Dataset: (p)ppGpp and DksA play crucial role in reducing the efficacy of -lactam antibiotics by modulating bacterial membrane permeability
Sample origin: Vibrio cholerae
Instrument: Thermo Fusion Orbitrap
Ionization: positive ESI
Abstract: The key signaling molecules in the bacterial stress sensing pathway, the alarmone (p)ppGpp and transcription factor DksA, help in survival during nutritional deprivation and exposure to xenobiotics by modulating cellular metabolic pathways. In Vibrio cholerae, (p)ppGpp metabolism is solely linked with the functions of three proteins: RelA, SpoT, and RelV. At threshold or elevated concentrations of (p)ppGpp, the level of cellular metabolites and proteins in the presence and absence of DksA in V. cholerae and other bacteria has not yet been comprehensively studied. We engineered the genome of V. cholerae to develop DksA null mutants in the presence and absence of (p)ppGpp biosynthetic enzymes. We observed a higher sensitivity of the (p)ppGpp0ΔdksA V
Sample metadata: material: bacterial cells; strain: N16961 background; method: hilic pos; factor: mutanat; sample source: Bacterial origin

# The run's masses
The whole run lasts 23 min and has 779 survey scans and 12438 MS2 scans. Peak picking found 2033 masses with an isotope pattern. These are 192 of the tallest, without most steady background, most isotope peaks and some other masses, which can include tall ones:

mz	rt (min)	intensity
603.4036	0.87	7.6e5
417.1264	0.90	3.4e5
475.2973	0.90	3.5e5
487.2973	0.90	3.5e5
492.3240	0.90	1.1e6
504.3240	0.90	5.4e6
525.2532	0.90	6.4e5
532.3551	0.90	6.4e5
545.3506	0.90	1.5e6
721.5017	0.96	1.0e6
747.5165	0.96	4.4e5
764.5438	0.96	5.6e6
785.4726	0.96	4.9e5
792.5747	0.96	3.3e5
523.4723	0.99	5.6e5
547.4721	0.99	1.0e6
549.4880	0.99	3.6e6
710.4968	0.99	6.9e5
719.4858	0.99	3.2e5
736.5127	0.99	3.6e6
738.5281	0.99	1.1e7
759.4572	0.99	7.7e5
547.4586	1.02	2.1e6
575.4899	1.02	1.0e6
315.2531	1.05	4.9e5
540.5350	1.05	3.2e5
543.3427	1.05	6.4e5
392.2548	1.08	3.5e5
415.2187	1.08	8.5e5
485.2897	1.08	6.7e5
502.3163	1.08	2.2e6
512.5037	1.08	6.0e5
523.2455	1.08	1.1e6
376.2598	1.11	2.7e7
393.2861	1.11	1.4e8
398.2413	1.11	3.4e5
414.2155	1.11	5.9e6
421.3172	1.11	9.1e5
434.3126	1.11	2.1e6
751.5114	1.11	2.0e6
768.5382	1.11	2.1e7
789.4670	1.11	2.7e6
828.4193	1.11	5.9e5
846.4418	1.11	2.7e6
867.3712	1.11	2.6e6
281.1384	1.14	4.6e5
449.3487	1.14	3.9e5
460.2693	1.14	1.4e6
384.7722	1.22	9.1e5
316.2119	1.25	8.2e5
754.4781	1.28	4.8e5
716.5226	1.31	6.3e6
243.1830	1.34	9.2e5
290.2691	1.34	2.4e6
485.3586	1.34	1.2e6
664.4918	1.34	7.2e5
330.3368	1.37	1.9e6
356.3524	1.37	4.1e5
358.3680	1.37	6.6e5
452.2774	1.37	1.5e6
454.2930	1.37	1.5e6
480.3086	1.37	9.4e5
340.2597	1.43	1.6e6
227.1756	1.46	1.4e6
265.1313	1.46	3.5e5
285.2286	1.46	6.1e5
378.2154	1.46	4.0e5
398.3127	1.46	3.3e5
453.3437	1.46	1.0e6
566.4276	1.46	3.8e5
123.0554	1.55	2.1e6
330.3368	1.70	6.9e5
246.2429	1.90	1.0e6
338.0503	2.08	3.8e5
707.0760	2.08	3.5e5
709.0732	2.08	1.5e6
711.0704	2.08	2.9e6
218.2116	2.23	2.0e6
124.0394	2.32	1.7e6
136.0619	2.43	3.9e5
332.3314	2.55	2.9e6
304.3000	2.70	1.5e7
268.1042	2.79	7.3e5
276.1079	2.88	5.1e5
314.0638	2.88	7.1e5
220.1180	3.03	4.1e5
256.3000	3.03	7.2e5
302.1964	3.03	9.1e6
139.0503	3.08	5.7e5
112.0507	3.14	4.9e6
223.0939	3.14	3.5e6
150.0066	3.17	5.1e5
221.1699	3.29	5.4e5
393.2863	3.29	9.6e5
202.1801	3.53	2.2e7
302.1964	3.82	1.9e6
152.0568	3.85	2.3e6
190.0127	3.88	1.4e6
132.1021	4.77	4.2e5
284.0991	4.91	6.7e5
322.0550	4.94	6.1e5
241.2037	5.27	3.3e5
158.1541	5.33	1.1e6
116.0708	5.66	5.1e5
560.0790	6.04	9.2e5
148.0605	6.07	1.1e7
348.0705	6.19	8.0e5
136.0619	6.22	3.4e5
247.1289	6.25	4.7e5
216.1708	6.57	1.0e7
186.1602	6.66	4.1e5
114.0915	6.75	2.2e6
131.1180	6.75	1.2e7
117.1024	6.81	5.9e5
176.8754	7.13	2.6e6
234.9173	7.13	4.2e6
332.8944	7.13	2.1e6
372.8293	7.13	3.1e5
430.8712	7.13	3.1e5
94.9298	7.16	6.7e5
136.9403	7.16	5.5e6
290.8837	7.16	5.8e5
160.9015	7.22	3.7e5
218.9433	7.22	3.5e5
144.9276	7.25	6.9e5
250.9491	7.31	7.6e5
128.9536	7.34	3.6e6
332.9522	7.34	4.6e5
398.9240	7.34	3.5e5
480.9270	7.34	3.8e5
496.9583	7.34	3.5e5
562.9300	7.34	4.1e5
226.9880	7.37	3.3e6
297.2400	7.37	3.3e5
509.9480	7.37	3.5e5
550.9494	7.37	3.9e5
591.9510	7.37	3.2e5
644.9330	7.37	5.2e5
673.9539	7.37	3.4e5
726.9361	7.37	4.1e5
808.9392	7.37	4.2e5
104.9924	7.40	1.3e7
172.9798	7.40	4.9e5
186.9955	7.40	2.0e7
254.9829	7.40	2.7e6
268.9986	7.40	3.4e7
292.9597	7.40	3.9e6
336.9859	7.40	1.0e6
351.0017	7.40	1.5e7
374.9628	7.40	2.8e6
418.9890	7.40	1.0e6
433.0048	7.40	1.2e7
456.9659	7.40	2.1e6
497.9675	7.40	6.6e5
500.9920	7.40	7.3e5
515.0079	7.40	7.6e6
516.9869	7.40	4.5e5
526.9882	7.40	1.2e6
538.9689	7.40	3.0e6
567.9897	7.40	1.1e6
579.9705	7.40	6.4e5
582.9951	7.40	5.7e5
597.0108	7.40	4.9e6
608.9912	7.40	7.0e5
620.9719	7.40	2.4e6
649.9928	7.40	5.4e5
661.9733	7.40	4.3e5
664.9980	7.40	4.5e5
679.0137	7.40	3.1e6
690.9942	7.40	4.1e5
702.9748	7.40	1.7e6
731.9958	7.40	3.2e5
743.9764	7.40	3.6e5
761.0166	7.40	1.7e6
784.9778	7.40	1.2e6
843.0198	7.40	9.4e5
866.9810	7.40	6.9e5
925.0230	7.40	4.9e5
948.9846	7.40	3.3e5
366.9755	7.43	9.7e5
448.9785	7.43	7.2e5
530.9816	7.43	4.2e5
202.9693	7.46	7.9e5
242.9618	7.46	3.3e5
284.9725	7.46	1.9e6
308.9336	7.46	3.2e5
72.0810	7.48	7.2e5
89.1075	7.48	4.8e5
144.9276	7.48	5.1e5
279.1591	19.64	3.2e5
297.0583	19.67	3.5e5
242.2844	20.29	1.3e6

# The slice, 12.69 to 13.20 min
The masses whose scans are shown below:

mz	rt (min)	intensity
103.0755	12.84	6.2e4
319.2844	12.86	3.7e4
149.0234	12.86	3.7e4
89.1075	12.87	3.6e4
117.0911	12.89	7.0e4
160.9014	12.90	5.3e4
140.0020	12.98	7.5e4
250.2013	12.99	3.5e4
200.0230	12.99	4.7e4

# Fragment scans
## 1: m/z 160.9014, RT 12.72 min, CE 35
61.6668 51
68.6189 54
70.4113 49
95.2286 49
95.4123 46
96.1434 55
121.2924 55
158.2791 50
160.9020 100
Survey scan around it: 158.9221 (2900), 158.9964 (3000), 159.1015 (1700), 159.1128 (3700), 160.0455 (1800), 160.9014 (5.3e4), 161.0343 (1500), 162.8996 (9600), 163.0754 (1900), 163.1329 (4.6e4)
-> Reads as inorganic or metal-containing ion. This scan alone may not settle the call. Estimated probability 0.78.

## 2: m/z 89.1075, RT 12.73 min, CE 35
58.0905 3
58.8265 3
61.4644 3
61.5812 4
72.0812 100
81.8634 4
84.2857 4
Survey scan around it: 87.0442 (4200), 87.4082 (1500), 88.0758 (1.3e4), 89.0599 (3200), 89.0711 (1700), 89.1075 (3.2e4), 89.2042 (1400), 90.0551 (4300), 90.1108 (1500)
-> Likely Putrescine, NCCCCN (C4H12N2, [M+H]+). Estimated probability 0.85. Class: Organonitrogen compounds. This scan alone may not settle the call.
Structure candidates for C4H12N2 [M+H]+, most likely first: Putrescine, NCCCCN: 0.85; something else: 0.15
Peak assignments: m/z 72.0812 C4H10N+ loss of NH3

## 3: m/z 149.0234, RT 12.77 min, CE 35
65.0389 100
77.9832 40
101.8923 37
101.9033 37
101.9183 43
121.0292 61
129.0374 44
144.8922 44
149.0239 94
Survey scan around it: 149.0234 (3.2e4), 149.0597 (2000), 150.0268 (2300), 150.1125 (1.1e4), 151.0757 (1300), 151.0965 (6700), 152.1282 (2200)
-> Ion formula C8H5O3+; adduct and structure open.

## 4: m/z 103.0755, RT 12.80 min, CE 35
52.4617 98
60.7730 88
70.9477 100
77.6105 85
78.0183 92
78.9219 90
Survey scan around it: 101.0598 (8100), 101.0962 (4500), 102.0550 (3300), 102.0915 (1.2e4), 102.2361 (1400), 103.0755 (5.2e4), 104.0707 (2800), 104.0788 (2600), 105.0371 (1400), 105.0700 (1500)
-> Ion C5H11O2+, likely [M+H]+ of C5H10O2; structure open. Much of the strong signal is not assigned to this ion.

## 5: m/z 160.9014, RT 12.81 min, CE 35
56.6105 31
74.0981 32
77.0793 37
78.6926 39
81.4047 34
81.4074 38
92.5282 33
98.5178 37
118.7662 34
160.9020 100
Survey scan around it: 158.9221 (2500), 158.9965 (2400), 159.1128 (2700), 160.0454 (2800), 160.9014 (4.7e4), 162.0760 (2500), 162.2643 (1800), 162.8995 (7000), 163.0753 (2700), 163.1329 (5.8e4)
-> Reads as inorganic or metal-containing ion. This scan alone may not settle the call. Estimated probability 0.78.

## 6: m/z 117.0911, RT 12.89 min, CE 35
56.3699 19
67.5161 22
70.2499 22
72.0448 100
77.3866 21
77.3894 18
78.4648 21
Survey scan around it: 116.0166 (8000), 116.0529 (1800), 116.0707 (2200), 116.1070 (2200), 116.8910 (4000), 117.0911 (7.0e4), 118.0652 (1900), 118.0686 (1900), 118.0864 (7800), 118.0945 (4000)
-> Ion formula C6H13O2+; adduct and structure open. This scan alone may not settle the call. Much of the strong signal is not assigned to this ion.

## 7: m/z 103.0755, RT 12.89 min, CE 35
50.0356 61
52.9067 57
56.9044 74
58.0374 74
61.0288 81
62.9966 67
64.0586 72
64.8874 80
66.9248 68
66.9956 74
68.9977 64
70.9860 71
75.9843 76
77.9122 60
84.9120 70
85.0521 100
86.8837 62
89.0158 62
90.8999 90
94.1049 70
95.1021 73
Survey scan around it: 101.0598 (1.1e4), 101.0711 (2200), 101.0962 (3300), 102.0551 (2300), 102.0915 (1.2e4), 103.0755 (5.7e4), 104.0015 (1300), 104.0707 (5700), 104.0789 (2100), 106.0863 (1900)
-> Best ion formula, uncertain: C5H11O2+. Much of the strong signal is not assigned to this ion.

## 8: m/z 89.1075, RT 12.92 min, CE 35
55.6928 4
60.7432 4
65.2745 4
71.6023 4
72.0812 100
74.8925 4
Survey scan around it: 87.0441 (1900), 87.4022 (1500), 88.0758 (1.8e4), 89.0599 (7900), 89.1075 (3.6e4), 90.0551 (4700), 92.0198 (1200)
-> Ion formula C4H13N2+; adduct and structure open. Estimated probability 0.98. Class: Organonitrogen compounds. This scan alone may not settle the call.
Structure candidates for C4H12N2 [M+H]+, most likely first: Putrescine, NCCCCN: 0.14; 1,1-Dimethylethylenediamine, CN(C)CCN: 0.05; N-Ethylethylenediamine, CCNCCN: 0.04; 3-aminopropyl(methanidyl)azanium, [CH2-][NH2+]CCCN: 0.04; something else: 0.73
Peak assignments: m/z 72.0812 C4H10N+ loss of NH3

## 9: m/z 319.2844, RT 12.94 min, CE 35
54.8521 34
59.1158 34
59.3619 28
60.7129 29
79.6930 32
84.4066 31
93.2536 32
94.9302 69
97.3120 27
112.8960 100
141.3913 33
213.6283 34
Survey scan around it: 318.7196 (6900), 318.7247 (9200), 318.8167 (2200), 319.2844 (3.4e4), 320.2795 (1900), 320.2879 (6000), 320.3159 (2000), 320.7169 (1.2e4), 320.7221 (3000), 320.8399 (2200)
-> Best ion formula, uncertain: C18H39O4+. This ion alone may not settle the call. Much of the strong signal is not assigned to this ion.

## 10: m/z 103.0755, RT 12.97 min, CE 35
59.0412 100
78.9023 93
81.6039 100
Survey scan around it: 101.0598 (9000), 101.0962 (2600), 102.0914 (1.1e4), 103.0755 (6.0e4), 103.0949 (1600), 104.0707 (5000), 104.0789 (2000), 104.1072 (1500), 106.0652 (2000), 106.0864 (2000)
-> Ion formula C5H11O2+; adduct and structure open. This scan alone may not settle the call. Much of the strong signal is not assigned to this ion.

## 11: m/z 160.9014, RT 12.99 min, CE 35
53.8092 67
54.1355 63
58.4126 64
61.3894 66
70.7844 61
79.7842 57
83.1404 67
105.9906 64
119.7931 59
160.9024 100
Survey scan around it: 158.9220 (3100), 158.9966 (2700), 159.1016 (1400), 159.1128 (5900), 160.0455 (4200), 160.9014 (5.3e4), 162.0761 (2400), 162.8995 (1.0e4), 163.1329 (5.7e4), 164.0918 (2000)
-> Reads as inorganic or metal-containing ion. This scan alone may not settle the call. Estimated probability 0.78.

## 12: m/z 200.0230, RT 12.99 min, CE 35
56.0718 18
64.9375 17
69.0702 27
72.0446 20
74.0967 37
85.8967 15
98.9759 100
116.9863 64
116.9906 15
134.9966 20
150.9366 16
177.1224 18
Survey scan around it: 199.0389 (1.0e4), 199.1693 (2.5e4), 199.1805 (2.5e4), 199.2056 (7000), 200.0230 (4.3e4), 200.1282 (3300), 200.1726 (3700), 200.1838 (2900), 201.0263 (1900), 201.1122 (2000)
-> Reads as inorganic or metal-containing ion. Estimated probability 0.80.

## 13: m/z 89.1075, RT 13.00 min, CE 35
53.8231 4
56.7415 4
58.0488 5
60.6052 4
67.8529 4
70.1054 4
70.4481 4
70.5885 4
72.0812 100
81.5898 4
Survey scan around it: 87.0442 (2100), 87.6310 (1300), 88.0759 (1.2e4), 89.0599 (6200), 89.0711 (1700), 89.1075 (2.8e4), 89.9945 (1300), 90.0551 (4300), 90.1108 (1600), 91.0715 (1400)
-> Ion C4H13N2+, likely [M+H]+ of C4H12N2; structure open. Estimated probability 0.84. Class: Organonitrogen compounds. This scan alone may not settle the call.
Structure candidates for C4H12N2 [M+H]+, most likely first: Putrescine, NCCCCN: 0.33; 1,1-Dimethylethylenediamine, CN(C)CCN: 0.05; something else: 0.62
Peak assignments: m/z 72.0812 C4H10N+ loss of NH3

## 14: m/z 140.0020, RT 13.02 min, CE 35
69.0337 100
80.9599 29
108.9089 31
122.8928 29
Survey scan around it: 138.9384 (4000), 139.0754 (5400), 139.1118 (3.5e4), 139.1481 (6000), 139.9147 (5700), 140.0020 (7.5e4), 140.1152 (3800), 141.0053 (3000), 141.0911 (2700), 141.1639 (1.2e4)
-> Reads as inorganic or metal-containing ion. Estimated probability 0.65.

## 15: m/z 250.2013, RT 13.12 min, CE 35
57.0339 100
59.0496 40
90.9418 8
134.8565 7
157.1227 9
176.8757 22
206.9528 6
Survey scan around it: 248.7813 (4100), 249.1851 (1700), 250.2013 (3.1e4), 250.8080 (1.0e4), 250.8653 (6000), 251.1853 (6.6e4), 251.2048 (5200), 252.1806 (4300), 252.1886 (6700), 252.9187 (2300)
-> Best ion formula, uncertain: C12H28NO4+. Estimated probability 0.67.
Structure candidates for C12H24O4 [M+NH4]+, most likely first: C=CCOCC(C)OCC(C)OCC(C)O: 0.31; 2-[2-(2-prop-2-enoxypropoxy)propoxy]propan-1-ol, C=CCOC(C)COC(C)COC(C)CO: 0.05; something else: 0.64
Peak assignments: m/z 57.0339 C3H5O+; m/z 59.0496 C3H7O+ loss of C9H21NO3; m/z 157.1227 C9H17O2+

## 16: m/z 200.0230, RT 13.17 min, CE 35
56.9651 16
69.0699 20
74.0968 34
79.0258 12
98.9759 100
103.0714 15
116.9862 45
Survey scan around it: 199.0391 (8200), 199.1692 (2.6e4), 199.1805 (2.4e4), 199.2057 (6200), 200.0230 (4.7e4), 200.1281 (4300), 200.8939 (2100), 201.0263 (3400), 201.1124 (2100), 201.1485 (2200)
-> Reads as inorganic or metal-containing ion. Estimated probability 0.80.

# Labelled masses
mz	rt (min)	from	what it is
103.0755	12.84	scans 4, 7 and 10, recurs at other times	probably C5H10O2 [M+H]+ (the spectrum may be mixed) (perhaps background, or a peak's tail)
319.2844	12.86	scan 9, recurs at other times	tentatively C18H39O4+ (the spectrum may be mixed) (perhaps background, or a peak's tail)
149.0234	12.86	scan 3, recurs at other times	probably C8H5O3+ (perhaps background, or a peak's tail)
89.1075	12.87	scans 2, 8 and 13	likely Putrescine, C4H12N2 [M+H]+
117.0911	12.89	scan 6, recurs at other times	probably C6H13O2+ (the spectrum may be mixed) (perhaps background, or a peak's tail)
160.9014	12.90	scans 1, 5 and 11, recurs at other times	probably an inorganic or metal-containing ion (perhaps background, or a peak's tail)
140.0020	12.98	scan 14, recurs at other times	probably an inorganic or metal-containing ion (perhaps background, or a peak's tail)
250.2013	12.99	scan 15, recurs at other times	tentatively C12H28NO4+ (perhaps background, or a peak's tail)
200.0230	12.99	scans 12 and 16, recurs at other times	probably an inorganic or metal-containing ion (perhaps background, or a peak's tail)